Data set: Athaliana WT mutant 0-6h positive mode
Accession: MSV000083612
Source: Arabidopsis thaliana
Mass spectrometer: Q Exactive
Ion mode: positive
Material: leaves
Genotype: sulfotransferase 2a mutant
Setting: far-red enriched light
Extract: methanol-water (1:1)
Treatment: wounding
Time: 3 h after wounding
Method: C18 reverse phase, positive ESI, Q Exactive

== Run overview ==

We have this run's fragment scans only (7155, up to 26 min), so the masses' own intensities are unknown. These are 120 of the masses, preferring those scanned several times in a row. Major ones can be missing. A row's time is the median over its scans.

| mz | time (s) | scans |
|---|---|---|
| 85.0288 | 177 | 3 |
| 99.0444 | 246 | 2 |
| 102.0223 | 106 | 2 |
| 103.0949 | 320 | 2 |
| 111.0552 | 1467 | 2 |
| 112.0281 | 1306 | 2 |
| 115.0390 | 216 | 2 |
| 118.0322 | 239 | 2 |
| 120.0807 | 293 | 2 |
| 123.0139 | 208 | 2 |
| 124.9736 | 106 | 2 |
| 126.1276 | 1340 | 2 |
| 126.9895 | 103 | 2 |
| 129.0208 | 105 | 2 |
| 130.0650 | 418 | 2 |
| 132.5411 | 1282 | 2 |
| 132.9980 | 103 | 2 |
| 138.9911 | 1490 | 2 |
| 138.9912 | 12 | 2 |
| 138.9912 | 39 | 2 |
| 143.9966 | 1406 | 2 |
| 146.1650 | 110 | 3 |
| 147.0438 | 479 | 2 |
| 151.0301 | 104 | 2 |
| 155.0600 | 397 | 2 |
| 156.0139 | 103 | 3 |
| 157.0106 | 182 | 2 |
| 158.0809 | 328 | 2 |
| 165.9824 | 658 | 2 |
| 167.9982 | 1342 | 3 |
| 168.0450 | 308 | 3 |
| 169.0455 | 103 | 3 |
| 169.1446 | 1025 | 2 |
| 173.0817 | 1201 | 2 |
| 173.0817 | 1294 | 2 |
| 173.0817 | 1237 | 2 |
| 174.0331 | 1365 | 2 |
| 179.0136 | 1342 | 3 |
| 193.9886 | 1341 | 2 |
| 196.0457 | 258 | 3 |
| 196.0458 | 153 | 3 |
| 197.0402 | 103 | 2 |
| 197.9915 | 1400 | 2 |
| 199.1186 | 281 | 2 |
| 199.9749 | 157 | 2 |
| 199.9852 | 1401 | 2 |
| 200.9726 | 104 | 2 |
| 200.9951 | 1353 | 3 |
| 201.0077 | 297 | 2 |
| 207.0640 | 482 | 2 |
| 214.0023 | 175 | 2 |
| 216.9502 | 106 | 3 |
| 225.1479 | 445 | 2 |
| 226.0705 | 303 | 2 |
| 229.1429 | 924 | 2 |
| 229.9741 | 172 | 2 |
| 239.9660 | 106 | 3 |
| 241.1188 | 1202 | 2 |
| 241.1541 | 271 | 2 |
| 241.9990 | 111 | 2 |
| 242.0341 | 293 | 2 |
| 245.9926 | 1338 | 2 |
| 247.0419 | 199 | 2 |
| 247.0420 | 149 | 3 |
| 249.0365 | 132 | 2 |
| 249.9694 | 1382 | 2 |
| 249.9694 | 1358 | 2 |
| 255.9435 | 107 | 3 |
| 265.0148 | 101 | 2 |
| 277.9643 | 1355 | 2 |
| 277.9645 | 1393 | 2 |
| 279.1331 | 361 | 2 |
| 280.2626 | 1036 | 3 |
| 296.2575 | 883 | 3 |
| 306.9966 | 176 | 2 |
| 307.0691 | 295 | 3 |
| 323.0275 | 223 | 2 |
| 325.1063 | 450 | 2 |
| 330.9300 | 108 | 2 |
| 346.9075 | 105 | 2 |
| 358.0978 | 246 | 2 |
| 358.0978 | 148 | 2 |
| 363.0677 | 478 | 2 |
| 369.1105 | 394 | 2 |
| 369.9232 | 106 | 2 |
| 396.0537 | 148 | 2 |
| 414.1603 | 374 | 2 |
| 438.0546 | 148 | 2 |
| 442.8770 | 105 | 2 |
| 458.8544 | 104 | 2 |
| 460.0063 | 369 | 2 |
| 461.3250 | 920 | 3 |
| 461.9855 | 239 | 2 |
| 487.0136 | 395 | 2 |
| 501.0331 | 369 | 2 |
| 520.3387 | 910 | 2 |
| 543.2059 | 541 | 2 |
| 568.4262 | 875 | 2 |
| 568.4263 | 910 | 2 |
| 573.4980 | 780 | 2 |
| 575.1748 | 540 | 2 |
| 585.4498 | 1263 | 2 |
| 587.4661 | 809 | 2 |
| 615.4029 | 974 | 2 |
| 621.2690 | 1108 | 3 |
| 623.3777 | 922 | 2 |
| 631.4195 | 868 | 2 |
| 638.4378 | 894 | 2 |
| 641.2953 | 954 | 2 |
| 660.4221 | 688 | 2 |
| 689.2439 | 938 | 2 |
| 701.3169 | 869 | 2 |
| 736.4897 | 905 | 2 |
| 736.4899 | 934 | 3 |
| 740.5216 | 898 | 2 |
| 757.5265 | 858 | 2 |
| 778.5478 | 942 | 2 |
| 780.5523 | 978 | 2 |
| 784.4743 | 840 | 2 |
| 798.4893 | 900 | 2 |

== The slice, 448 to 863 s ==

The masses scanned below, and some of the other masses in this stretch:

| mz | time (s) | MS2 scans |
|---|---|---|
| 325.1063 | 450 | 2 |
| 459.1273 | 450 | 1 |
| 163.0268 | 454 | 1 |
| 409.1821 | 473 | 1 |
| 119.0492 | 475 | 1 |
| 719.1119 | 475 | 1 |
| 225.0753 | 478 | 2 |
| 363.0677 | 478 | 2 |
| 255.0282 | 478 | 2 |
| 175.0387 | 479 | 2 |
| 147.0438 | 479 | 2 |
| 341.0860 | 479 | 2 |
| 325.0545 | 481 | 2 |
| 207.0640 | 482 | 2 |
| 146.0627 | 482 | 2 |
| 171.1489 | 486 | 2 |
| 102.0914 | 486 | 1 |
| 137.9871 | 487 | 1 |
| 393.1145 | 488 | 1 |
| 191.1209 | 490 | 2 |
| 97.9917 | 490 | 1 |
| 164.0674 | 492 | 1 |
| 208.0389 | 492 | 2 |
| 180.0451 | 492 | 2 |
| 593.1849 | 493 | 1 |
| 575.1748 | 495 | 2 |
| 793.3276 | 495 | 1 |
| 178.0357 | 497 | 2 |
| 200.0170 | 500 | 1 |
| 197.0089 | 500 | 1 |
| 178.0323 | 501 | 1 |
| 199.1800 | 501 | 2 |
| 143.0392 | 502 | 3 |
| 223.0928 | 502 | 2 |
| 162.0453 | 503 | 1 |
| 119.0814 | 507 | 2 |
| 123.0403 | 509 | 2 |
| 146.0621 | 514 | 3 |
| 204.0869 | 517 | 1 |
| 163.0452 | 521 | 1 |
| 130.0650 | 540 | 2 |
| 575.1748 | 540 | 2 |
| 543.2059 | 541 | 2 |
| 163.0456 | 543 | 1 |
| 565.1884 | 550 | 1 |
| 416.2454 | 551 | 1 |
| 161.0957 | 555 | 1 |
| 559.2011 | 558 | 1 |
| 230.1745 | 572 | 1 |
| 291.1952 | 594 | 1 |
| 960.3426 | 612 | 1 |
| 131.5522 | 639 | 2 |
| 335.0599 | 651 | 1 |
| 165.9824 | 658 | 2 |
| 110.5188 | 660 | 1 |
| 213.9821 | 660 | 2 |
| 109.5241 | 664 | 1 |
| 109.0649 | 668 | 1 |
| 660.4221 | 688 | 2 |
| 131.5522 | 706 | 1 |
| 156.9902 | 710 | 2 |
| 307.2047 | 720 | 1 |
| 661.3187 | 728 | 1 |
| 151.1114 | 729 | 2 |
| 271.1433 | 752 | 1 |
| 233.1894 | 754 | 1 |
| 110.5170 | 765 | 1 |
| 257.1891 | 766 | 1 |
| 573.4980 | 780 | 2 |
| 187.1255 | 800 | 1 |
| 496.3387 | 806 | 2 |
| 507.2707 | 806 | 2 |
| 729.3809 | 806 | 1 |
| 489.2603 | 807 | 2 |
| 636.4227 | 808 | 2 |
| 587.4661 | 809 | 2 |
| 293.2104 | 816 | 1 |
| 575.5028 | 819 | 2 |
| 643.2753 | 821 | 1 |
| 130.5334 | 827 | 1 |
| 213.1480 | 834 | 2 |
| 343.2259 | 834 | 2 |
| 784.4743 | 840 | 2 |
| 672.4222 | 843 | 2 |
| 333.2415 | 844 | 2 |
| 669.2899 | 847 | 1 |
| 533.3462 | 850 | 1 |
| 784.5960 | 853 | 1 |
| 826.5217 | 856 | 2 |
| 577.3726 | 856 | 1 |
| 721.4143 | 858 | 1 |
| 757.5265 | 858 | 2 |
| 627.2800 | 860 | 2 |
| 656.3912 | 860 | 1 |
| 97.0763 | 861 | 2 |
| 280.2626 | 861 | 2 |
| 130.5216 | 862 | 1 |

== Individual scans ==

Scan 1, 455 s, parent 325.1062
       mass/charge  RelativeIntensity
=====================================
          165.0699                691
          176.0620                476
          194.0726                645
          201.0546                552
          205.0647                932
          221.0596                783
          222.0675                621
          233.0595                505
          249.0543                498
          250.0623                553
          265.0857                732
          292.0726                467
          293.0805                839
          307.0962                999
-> Ion formula C19H17O5+; adduct and structure open. (p = 1.00).
Assigned peaks: 250.0623: C16H10O3+•; 233.0595: C16H9O2+ loss of C3H8O3; 222.0675: C15H10O2+•; 221.0596: C15H9O2+; 205.0647: C15H9O+; 201.0546: C12H9O3+; 194.0726: C14H10O+•; 176.0620: C14H8+•; 165.0699: C13H9+

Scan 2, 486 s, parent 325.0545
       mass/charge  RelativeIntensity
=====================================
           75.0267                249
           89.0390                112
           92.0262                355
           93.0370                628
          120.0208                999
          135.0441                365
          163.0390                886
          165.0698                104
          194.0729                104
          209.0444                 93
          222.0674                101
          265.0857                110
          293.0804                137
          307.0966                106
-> Reads as calcium adduct ion (CaC15H15N3OS+). (p = 0.52)

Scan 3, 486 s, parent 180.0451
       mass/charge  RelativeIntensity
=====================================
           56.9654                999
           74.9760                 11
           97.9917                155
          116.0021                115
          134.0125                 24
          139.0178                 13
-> Reads as calcium adduct ion (CaC6H10N3O+). (p = 0.90)

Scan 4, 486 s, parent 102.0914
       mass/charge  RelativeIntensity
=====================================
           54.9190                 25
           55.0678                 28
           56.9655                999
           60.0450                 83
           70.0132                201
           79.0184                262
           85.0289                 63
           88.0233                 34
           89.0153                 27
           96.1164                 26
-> Tentative composition C5H12NO+. The call may need more than this one scan. Some main peaks are unassigned, so the spectrum may be mixed.

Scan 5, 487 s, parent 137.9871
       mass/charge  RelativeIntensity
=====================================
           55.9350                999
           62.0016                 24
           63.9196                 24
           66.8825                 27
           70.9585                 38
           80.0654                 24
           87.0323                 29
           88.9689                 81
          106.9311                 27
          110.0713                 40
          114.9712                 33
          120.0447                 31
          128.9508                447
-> Likely inorganic or metal-containing ion. (p = 0.80)

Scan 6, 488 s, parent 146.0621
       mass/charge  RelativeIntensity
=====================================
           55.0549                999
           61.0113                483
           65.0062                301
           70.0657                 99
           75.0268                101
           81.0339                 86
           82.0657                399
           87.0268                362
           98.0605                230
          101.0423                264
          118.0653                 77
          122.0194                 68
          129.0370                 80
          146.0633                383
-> Likely formula C6H11NOS ([M+H]+, ion C6H12NOS+). (p = 0.85).
Assigned peaks: 146.0633: precursor; 129.0370: C6H9OS+ loss of NH3; 101.0423: C5H9S+ loss of CH3NO; 98.0605: C5H8NO+ loss of CH4S; 87.0268: C4H7S+ loss of C2H5NO; 82.0657: C5H8N+ loss of CH4OS; 81.0339: C5H5O+; 75.0268: C3H7S+ loss of C3H5NO; 70.0657: C4H8N+ loss of C2H4OS; 65.0062: CH5OS+ loss of C5H7N; 61.0113: C2H5S+ loss of C4H7NO; 55.0549: C4H7+ loss of C2H5NOS

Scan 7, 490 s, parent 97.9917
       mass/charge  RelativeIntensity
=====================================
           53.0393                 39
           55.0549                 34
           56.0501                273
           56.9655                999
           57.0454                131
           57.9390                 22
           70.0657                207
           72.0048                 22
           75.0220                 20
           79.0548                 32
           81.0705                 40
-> No confident match or formula.

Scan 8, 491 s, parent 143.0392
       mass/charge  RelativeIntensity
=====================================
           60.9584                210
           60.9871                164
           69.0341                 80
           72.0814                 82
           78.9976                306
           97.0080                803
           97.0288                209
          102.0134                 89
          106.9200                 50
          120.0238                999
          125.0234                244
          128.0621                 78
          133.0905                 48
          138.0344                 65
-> Small ions: 69.0341 C4H5O+.

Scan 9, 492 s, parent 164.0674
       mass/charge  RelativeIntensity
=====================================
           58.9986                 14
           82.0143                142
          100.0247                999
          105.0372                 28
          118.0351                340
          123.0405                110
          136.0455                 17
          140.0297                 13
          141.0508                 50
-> Reads as magnesium adduct ion (MgC6H10N3O+). (p = 0.56)

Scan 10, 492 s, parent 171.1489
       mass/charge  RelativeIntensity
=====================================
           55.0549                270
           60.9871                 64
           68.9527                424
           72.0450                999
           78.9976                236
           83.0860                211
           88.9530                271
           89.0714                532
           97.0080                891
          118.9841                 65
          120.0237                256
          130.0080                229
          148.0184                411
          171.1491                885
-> [M+H]+ of C9H18N2O; best candidate, uncertain: 3-Cyclohexyl-1,1-dimethylurea, CN(C)C(=O)NC1CCCCC1.

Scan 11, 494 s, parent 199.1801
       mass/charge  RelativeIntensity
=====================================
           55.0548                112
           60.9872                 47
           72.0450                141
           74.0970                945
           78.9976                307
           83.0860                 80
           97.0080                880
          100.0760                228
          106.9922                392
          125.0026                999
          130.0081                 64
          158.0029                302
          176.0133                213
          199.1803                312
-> Likely formula C11H22N2O ([M+H]+, ion C11H23N2O+). Some main peaks are unassigned, so the spectrum may be mixed.

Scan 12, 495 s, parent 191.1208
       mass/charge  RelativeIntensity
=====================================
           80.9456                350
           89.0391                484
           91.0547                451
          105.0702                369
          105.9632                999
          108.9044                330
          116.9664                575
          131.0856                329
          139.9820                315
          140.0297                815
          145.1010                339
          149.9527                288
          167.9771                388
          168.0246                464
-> Tentative composition C8H19N2OS+. This ion alone may not settle the call. Some main peaks are unassigned, so the spectrum may be mixed.

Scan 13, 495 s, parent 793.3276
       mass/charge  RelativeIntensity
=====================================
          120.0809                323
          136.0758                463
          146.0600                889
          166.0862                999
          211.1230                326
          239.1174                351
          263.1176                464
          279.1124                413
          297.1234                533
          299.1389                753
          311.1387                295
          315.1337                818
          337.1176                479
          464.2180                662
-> [M+H]+ of C40H48N4O13; a weak lead is Bn-NCC-2, C=CC1=C(C)C(Cc2[nH]c(C3c4[nH]c(Cc5[nH]c(C=O)c(C)c5CCOC5OC(CO)C(O)C(O)C5O)c(C)c4C(=O)C3C(=O)O)c(CCC(=O)O)c2C)NC1=O or something close to it. (p = 0.51).
Ranked candidates for C40H48N4O13 [M+H]+: Bn-NCC-2, C=CC1=C(C)C(Cc2[nH]c(C3c4[nH]c(Cc5[nH]c(C=O)c(C)c5CCOC5OC(CO)C(O)C(O)C5O)c(C)c4C(=O)C3C(=O)O)c(CCC(=O)O)c2C)NC1=O 16%; none of these 84%
Assigned peaks: 464.2180: C26H30N3O5+; 337.1176: C16H19NO7+•; 299.1389: C17H19N2O3+; 297.1234: C17H17N2O3+; 211.1230: C14H15N2+; 166.0862: C9H12NO2+; 146.0600: C9H8NO+; 136.0758: C8H10NO+; 120.0809: C8H10N+

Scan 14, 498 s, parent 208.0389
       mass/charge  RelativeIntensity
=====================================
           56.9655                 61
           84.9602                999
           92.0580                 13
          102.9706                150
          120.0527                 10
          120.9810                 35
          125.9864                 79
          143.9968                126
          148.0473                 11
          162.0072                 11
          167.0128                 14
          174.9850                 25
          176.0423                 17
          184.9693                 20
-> Likely inorganic or metal-containing ion. (p = 0.80)

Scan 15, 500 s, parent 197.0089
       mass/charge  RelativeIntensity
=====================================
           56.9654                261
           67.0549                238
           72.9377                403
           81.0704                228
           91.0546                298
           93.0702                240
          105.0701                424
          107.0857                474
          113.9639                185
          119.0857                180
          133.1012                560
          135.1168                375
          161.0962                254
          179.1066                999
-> Not annotated.

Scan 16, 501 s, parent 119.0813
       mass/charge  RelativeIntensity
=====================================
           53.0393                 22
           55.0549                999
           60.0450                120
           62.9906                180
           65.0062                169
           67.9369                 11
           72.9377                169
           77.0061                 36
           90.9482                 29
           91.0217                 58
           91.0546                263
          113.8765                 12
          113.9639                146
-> Tentative composition C4H11N2O2+. This ion alone may not settle the call.

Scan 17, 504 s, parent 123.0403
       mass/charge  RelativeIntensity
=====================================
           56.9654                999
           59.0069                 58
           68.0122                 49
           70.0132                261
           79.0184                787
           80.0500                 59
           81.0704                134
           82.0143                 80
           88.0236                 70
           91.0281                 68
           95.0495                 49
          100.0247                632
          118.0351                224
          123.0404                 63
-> No confident match or formula.

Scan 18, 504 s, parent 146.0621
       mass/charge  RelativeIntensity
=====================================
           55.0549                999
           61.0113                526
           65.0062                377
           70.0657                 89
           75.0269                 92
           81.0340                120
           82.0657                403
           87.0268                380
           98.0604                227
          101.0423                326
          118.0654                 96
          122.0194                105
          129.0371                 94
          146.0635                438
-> Likely formula C6H11NOS ([M+H]+, ion C6H12NOS+). (p = 0.85).
Assigned peaks: 146.0635: precursor; 129.0371: C6H9OS+ loss of NH3; 101.0423: C5H9S+ loss of CH3NO; 98.0604: C5H8NO+ loss of CH4S; 87.0268: C4H7S+ loss of C2H5NO; 82.0657: C5H8N+ loss of CH4OS; 81.0340: C5H5O+; 75.0269: C3H7S+ loss of C3H5NO; 70.0657: C4H8N+ loss of C2H4OS; 65.0062: CH5OS+ loss of C5H7N; 61.0113: C2H5S+ loss of C4H7NO; 55.0549: C4H7+ loss of C2H5NOS

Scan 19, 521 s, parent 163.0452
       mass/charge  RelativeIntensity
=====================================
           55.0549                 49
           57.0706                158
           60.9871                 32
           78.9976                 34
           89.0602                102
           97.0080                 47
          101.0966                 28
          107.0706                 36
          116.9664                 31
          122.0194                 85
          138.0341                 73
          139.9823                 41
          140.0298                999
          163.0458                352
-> Unassigned.

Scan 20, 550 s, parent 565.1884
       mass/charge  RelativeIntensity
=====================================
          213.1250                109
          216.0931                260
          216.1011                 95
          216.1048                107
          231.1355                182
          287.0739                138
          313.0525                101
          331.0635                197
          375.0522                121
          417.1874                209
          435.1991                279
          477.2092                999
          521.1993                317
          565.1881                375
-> Likely formula C25H34O13 ([M+Na]+, ion C25H34NaO13+).

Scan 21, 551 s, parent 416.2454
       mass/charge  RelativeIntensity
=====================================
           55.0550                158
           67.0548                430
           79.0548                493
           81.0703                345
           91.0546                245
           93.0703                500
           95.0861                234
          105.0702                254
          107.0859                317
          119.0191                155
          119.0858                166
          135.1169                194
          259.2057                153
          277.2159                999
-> Ion formula C21H38NO5S+; adduct and structure open. (p = 0.97).
Assigned peaks: 259.2057: C18H27O+; 135.1169: C10H15+; 119.0858: C9H11+; 107.0859: C8H11+; 105.0702: C8H9+; 95.0861: C7H11+; 93.0703: C7H9+; 91.0546: C7H7+; 81.0703: C6H9+; 79.0548: C6H7+; 67.0548: C5H7+; 55.0550: C4H7+

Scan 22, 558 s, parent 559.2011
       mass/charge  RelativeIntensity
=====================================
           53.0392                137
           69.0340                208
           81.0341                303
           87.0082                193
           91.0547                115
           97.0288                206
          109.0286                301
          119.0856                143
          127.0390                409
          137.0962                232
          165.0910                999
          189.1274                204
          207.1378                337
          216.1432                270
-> Likely formula C25H34O14 ([M+H]+, ion C25H35O14+). (p = 0.85).
Assigned peaks: 207.1378: C13H19O2+; 189.1274: C13H17O+; 165.0910: C10H13O2+; 137.0962: C9H13O+; 127.0390: C6H7O3+; 119.0856: C9H11+; 109.0286: C6H5O2+; 97.0288: C5H5O2+; 91.0547: C7H7+; 87.0082: C3H3O3+; 81.0341: C5H5O+; 69.0340: C4H5O+; 53.0392: C4H5+

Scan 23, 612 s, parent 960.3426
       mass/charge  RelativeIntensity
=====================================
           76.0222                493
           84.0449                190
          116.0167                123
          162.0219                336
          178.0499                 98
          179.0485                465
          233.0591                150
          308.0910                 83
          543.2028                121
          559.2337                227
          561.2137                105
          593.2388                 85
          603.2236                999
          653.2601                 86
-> Small ions: 84.0449 C4H6NO+. Commonly read as 84.0449 (glutamate or glutamine fragment), though other structures fit.

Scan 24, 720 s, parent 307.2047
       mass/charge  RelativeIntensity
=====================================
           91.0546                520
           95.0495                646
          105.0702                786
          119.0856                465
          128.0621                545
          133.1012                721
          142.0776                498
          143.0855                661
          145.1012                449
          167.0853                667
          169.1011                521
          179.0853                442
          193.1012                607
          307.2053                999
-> Tentative composition C22H27O+. (p = 0.81).
Assigned peaks: 307.2053: precursor; 193.1012: C15H13+; 179.0853: C14H11+; 169.1011: C13H13+; 167.0853: C13H11+; 145.1012: C11H13+; 143.0855: C11H11+; 142.0776: C11H10+•; 133.1012: C10H13+; 128.0621: C10H8+•; 119.0856: C9H11+; 105.0702: C8H9+; 95.0495: C6H7O+; 91.0546: C7H7+

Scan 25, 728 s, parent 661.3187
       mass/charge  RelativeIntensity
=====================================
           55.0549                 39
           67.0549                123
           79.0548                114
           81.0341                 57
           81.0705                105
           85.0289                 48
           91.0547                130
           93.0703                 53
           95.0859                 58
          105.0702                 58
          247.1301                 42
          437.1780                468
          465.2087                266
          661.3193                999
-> Likely formula C33H50O12 ([M+Na]+, ion C33H50NaO12+). (p = 0.89).
Assigned peaks: 661.3193: precursor; 437.1780: C20H30NaO9+; 105.0702: C8H9+; 95.0859: C7H11+; 93.0703: C7H9+; 91.0547: C7H7+; 85.0289: C4H5O2+; 81.0705: C6H9+; 81.0341: C5H5O+; 79.0548: C6H7+; 67.0549: C5H7+; 55.0549: C4H7+

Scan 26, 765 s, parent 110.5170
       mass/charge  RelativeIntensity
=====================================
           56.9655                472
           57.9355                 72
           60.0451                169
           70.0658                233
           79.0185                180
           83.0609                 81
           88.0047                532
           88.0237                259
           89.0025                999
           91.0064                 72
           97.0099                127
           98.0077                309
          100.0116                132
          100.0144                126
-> Unknown.

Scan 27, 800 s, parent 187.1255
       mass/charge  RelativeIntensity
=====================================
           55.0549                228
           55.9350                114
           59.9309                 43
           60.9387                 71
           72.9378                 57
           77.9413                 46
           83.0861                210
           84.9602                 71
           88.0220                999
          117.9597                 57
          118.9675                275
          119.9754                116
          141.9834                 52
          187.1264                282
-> [M+H]+ of C9H18N2S; a weak lead is 3-cyclohexyl-1,1-dimethylthiourea, CN(C)C(=S)NC1CCCCC1 or something close to it. (p = 0.52).
Ranked candidates for C9H18N2S [M+H]+: 3-cyclohexyl-1,1-dimethylthiourea, CN(C)C(=S)NC1CCCCC1 41%; none of these 59%
Assigned peaks: 187.1264: precursor; 88.0220: C3H6NS+ loss of C6H13N; 83.0861: C6H11+; 55.0549: C4H7+

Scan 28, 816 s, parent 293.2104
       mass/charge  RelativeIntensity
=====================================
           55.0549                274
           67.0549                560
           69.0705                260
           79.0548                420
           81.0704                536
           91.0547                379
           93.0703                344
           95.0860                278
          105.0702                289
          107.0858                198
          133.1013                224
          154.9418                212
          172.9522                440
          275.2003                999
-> Likely formula C18H28O3 ([M+H]+, ion C18H29O3+). (p = 0.84).
Assigned peaks: 133.1013: C10H13+; 107.0858: C8H11+; 105.0702: C8H9+; 95.0860: C7H11+; 93.0703: C7H9+; 91.0547: C7H7+; 81.0704: C6H9+; 79.0548: C6H7+; 69.0705: C5H9+; 67.0549: C5H7+; 55.0549: C4H7+

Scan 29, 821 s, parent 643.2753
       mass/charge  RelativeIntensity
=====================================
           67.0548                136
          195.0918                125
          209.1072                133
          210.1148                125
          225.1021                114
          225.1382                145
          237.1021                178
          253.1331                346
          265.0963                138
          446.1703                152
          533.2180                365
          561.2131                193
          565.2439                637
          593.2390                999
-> Likely formula C35H38N4O8 ([M+H]+, ion C35H39N4O8+). (p = 0.95). Likely class: Tetrapyrroles and derivatives.
Assigned peaks: 565.2439: C30H35N3O8+•; 533.2180: C31H33O8+; 446.1703: C22H26N2O8+•; 265.0963: C13H15NO5+•; 237.1021: C15H13N2O+; 225.1021: C14H13N2O+; 209.1072: C14H13N2+; 195.0918: C13H11N2+; 67.0548: C5H7+

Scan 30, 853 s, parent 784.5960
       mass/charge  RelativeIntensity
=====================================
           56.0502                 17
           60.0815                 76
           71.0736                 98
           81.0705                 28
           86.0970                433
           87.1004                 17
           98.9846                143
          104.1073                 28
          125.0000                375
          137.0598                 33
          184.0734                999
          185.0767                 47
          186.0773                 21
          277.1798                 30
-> Small ions: 86.0970 C5H12N+, 60.0815 C3H10N+.

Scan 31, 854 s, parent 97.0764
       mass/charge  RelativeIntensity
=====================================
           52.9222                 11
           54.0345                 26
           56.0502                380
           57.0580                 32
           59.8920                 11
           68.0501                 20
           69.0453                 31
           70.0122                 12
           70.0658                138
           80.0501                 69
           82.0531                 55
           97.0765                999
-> Losses from the precursor: NH3 to 80.0501, HCN to 70.0658. Small ions: 80.0501 C5H6N+, 70.0658 C4H8N+, 69.0453 C3H5N2+, 68.0501 C4H6N+, 56.0502 C3H6N+, 54.0345 C3H4N+. Commonly read as 70.0658 (proline immonium), though other structures fit.

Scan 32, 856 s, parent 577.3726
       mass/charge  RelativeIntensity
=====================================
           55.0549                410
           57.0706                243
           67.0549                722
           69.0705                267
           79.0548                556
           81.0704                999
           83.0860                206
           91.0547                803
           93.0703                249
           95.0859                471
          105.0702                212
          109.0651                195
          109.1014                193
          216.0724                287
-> Candidate ion formulas, none certain: C33H53O8+ 0.89. If right, neutral C33H52O8, [M+H]+. Assuming C33H53O8+: fragment formulas: 109.1014 C8H13+, 109.0651 C7H9O+, 105.0702 C8H9+, 95.0859 C7H11+, 93.0703 C7H9+, 91.0547 C7H7+, 83.0860 C6H11+, 81.0704 C6H9+, 79.0548 C6H7+, 69.0705 C5H9+, 67.0549 C5H7+, 57.0706 C4H9+, 55.0549 C4H7+.

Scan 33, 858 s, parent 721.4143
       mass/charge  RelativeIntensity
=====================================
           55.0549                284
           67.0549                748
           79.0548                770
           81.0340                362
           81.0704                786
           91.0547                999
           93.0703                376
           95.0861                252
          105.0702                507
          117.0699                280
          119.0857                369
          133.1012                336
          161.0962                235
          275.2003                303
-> Small ions: 161.0962 C11H13O+, 133.1012 C10H13+, 119.0857 C9H11+, 117.0699 C9H9+, 105.0702 C8H9+, 95.0861 C7H11+, 93.0703 C7H9+, 91.0547 C7H7+, 81.0704 C6H9+, 81.0340 C5H5O+, 79.0548 C6H7+, 67.0549 C5H7+, 55.0549 C4H7+. Commonly read as 91.0547 (benzyl or tropylium), though other structures fit.

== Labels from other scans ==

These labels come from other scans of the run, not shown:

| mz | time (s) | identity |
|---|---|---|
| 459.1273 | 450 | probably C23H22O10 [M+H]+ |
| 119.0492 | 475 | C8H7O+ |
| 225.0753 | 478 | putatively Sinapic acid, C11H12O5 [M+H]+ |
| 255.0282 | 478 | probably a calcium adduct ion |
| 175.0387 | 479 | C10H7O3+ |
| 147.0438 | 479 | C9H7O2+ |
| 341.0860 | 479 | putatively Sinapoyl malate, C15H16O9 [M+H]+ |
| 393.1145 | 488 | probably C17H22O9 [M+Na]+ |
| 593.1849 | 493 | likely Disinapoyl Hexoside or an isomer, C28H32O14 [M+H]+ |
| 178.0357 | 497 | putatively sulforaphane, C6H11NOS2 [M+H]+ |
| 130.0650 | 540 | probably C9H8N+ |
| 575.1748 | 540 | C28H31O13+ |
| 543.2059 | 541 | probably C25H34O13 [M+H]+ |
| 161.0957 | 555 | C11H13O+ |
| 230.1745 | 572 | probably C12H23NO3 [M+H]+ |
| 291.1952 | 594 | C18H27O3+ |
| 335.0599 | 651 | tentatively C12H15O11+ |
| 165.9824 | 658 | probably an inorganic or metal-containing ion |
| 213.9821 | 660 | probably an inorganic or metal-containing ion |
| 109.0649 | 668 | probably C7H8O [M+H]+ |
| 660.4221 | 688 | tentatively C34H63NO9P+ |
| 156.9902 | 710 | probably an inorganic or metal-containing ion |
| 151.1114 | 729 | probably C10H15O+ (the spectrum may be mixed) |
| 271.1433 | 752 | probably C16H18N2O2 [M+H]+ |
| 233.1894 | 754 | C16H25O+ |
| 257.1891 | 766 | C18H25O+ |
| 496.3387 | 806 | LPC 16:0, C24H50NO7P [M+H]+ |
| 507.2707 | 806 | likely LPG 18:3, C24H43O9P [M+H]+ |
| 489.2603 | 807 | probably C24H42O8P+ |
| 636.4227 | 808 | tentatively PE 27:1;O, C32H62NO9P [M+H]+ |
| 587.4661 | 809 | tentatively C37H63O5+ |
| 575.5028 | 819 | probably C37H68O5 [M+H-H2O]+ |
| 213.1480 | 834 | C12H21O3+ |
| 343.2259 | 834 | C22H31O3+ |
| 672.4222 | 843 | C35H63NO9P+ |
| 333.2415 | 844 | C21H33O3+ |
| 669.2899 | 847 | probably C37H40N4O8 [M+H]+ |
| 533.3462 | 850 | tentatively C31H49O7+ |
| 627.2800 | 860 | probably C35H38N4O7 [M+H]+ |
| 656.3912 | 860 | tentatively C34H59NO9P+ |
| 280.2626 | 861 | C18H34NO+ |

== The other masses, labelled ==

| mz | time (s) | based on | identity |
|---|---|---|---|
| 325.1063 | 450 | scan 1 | C19H17O5+ |
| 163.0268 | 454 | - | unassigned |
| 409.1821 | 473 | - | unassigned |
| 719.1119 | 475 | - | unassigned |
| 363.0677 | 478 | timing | probably [M+Na]+ of the molecule that gives 341.0860 (putatively Sinapoyl malate) |
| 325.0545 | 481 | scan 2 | probably a calcium adduct ion |
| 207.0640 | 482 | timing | probably [M+H-H2O]+ of the molecule that gives 225.0753 (putatively Sinapic acid) |
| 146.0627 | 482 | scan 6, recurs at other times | probably C6H11NOS [M+H]+ (perhaps background, or a peak's tail) |
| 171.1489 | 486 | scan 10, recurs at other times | tentatively 3-Cyclohexyl-1,1-dimethylurea, C9H18N2O [M+H]+ (perhaps background, or a peak's tail) |
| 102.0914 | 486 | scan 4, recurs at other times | tentatively C5H12NO+ (the spectrum may be mixed) (perhaps background, or a peak's tail) |
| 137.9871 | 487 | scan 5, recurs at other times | probably an inorganic or metal-containing ion (perhaps background, or a peak's tail) |
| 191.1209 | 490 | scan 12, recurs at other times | tentatively C8H19N2OS+ (the spectrum may be mixed) (perhaps background, or a peak's tail) |
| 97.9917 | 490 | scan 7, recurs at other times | unassigned (perhaps background, or a peak's tail) |
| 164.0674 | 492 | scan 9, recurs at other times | probably a magnesium adduct ion (perhaps background, or a peak's tail) |
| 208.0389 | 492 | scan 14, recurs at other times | probably an inorganic or metal-containing ion (perhaps background, or a peak's tail) |
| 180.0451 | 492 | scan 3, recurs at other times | probably a calcium adduct ion (perhaps background, or a peak's tail) |
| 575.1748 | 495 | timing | probably [M+H-H2O]+ of the molecule that gives 593.1849 (likely Disinapoyl Hexoside or an isomer) |
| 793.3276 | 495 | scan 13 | tentatively Bn-NCC-2 or an isomer, C40H48N4O13 [M+H]+ |
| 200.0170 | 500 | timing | probably [M+Na]+ of the molecule that gives 178.0357 (putatively sulforaphane) |
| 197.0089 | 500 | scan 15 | unassigned |
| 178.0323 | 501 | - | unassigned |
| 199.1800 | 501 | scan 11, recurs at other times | probably C11H22N2O [M+H]+ (the spectrum may be mixed) (perhaps background, or a peak's tail) |
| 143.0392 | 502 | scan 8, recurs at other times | unassigned (perhaps background, or a peak's tail) |
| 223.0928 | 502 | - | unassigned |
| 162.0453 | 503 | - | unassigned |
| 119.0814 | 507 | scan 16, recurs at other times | tentatively C4H11N2O2+ (perhaps background, or a peak's tail) |
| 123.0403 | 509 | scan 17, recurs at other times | unassigned (perhaps background, or a peak's tail) |
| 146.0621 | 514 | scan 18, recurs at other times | probably C6H11NOS [M+H]+ (perhaps background, or a peak's tail) |
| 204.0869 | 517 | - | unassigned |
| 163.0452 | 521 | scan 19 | unassigned |
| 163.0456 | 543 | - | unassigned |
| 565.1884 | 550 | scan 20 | probably C25H34O13 [M+Na]+ |
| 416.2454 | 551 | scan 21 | C21H38NO5S+ |
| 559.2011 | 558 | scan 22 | probably C25H34O14 [M+H]+ |
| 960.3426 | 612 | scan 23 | unassigned |
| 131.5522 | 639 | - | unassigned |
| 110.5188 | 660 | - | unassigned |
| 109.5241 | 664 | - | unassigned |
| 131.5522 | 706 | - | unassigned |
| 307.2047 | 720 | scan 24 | tentatively C22H27O+ |
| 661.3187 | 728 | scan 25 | probably C33H50O12 [M+Na]+ |
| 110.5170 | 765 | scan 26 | unassigned |
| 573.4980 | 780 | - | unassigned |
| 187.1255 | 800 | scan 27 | tentatively 3-cyclohexyl-1,1-dimethylthiourea or an isomer, C9H18N2S [M+H]+ |
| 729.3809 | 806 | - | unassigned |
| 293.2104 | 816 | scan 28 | probably C18H28O3 [M+H]+ |
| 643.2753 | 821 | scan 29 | probably C35H38N4O8 [M+H]+ |
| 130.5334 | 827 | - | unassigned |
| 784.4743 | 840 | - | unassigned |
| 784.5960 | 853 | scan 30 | unassigned |
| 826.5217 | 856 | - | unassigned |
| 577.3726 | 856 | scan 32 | unassigned |
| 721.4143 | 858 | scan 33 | unassigned |
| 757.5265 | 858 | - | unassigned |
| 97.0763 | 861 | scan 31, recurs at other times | unassigned (perhaps background, or a peak's tail) |
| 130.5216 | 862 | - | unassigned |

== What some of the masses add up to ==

- At 478 s, 2 masses probably come from one molecule, putatively Sinapic acid (C11H12O5): 225.0753 [M+H]+ and 207.0640 [M+H-H2O]+.
- At 479 s, 2 masses probably come from one molecule, putatively Sinapoyl malate (C15H16O9): 341.0860 [M+H]+ and 363.0677 [M+Na]+.
- At 493 s, 2 masses probably come from one molecule, likely Disinapoyl Hexoside or an isomer (C28H32O14): 593.1849 [M+H]+ and 575.1748 [M+H-H2O]+.
- At 497 s, 2 masses probably come from one molecule, putatively sulforaphane (C6H11NOS2): 178.0357 [M+H]+ and 200.0170 [M+Na]+.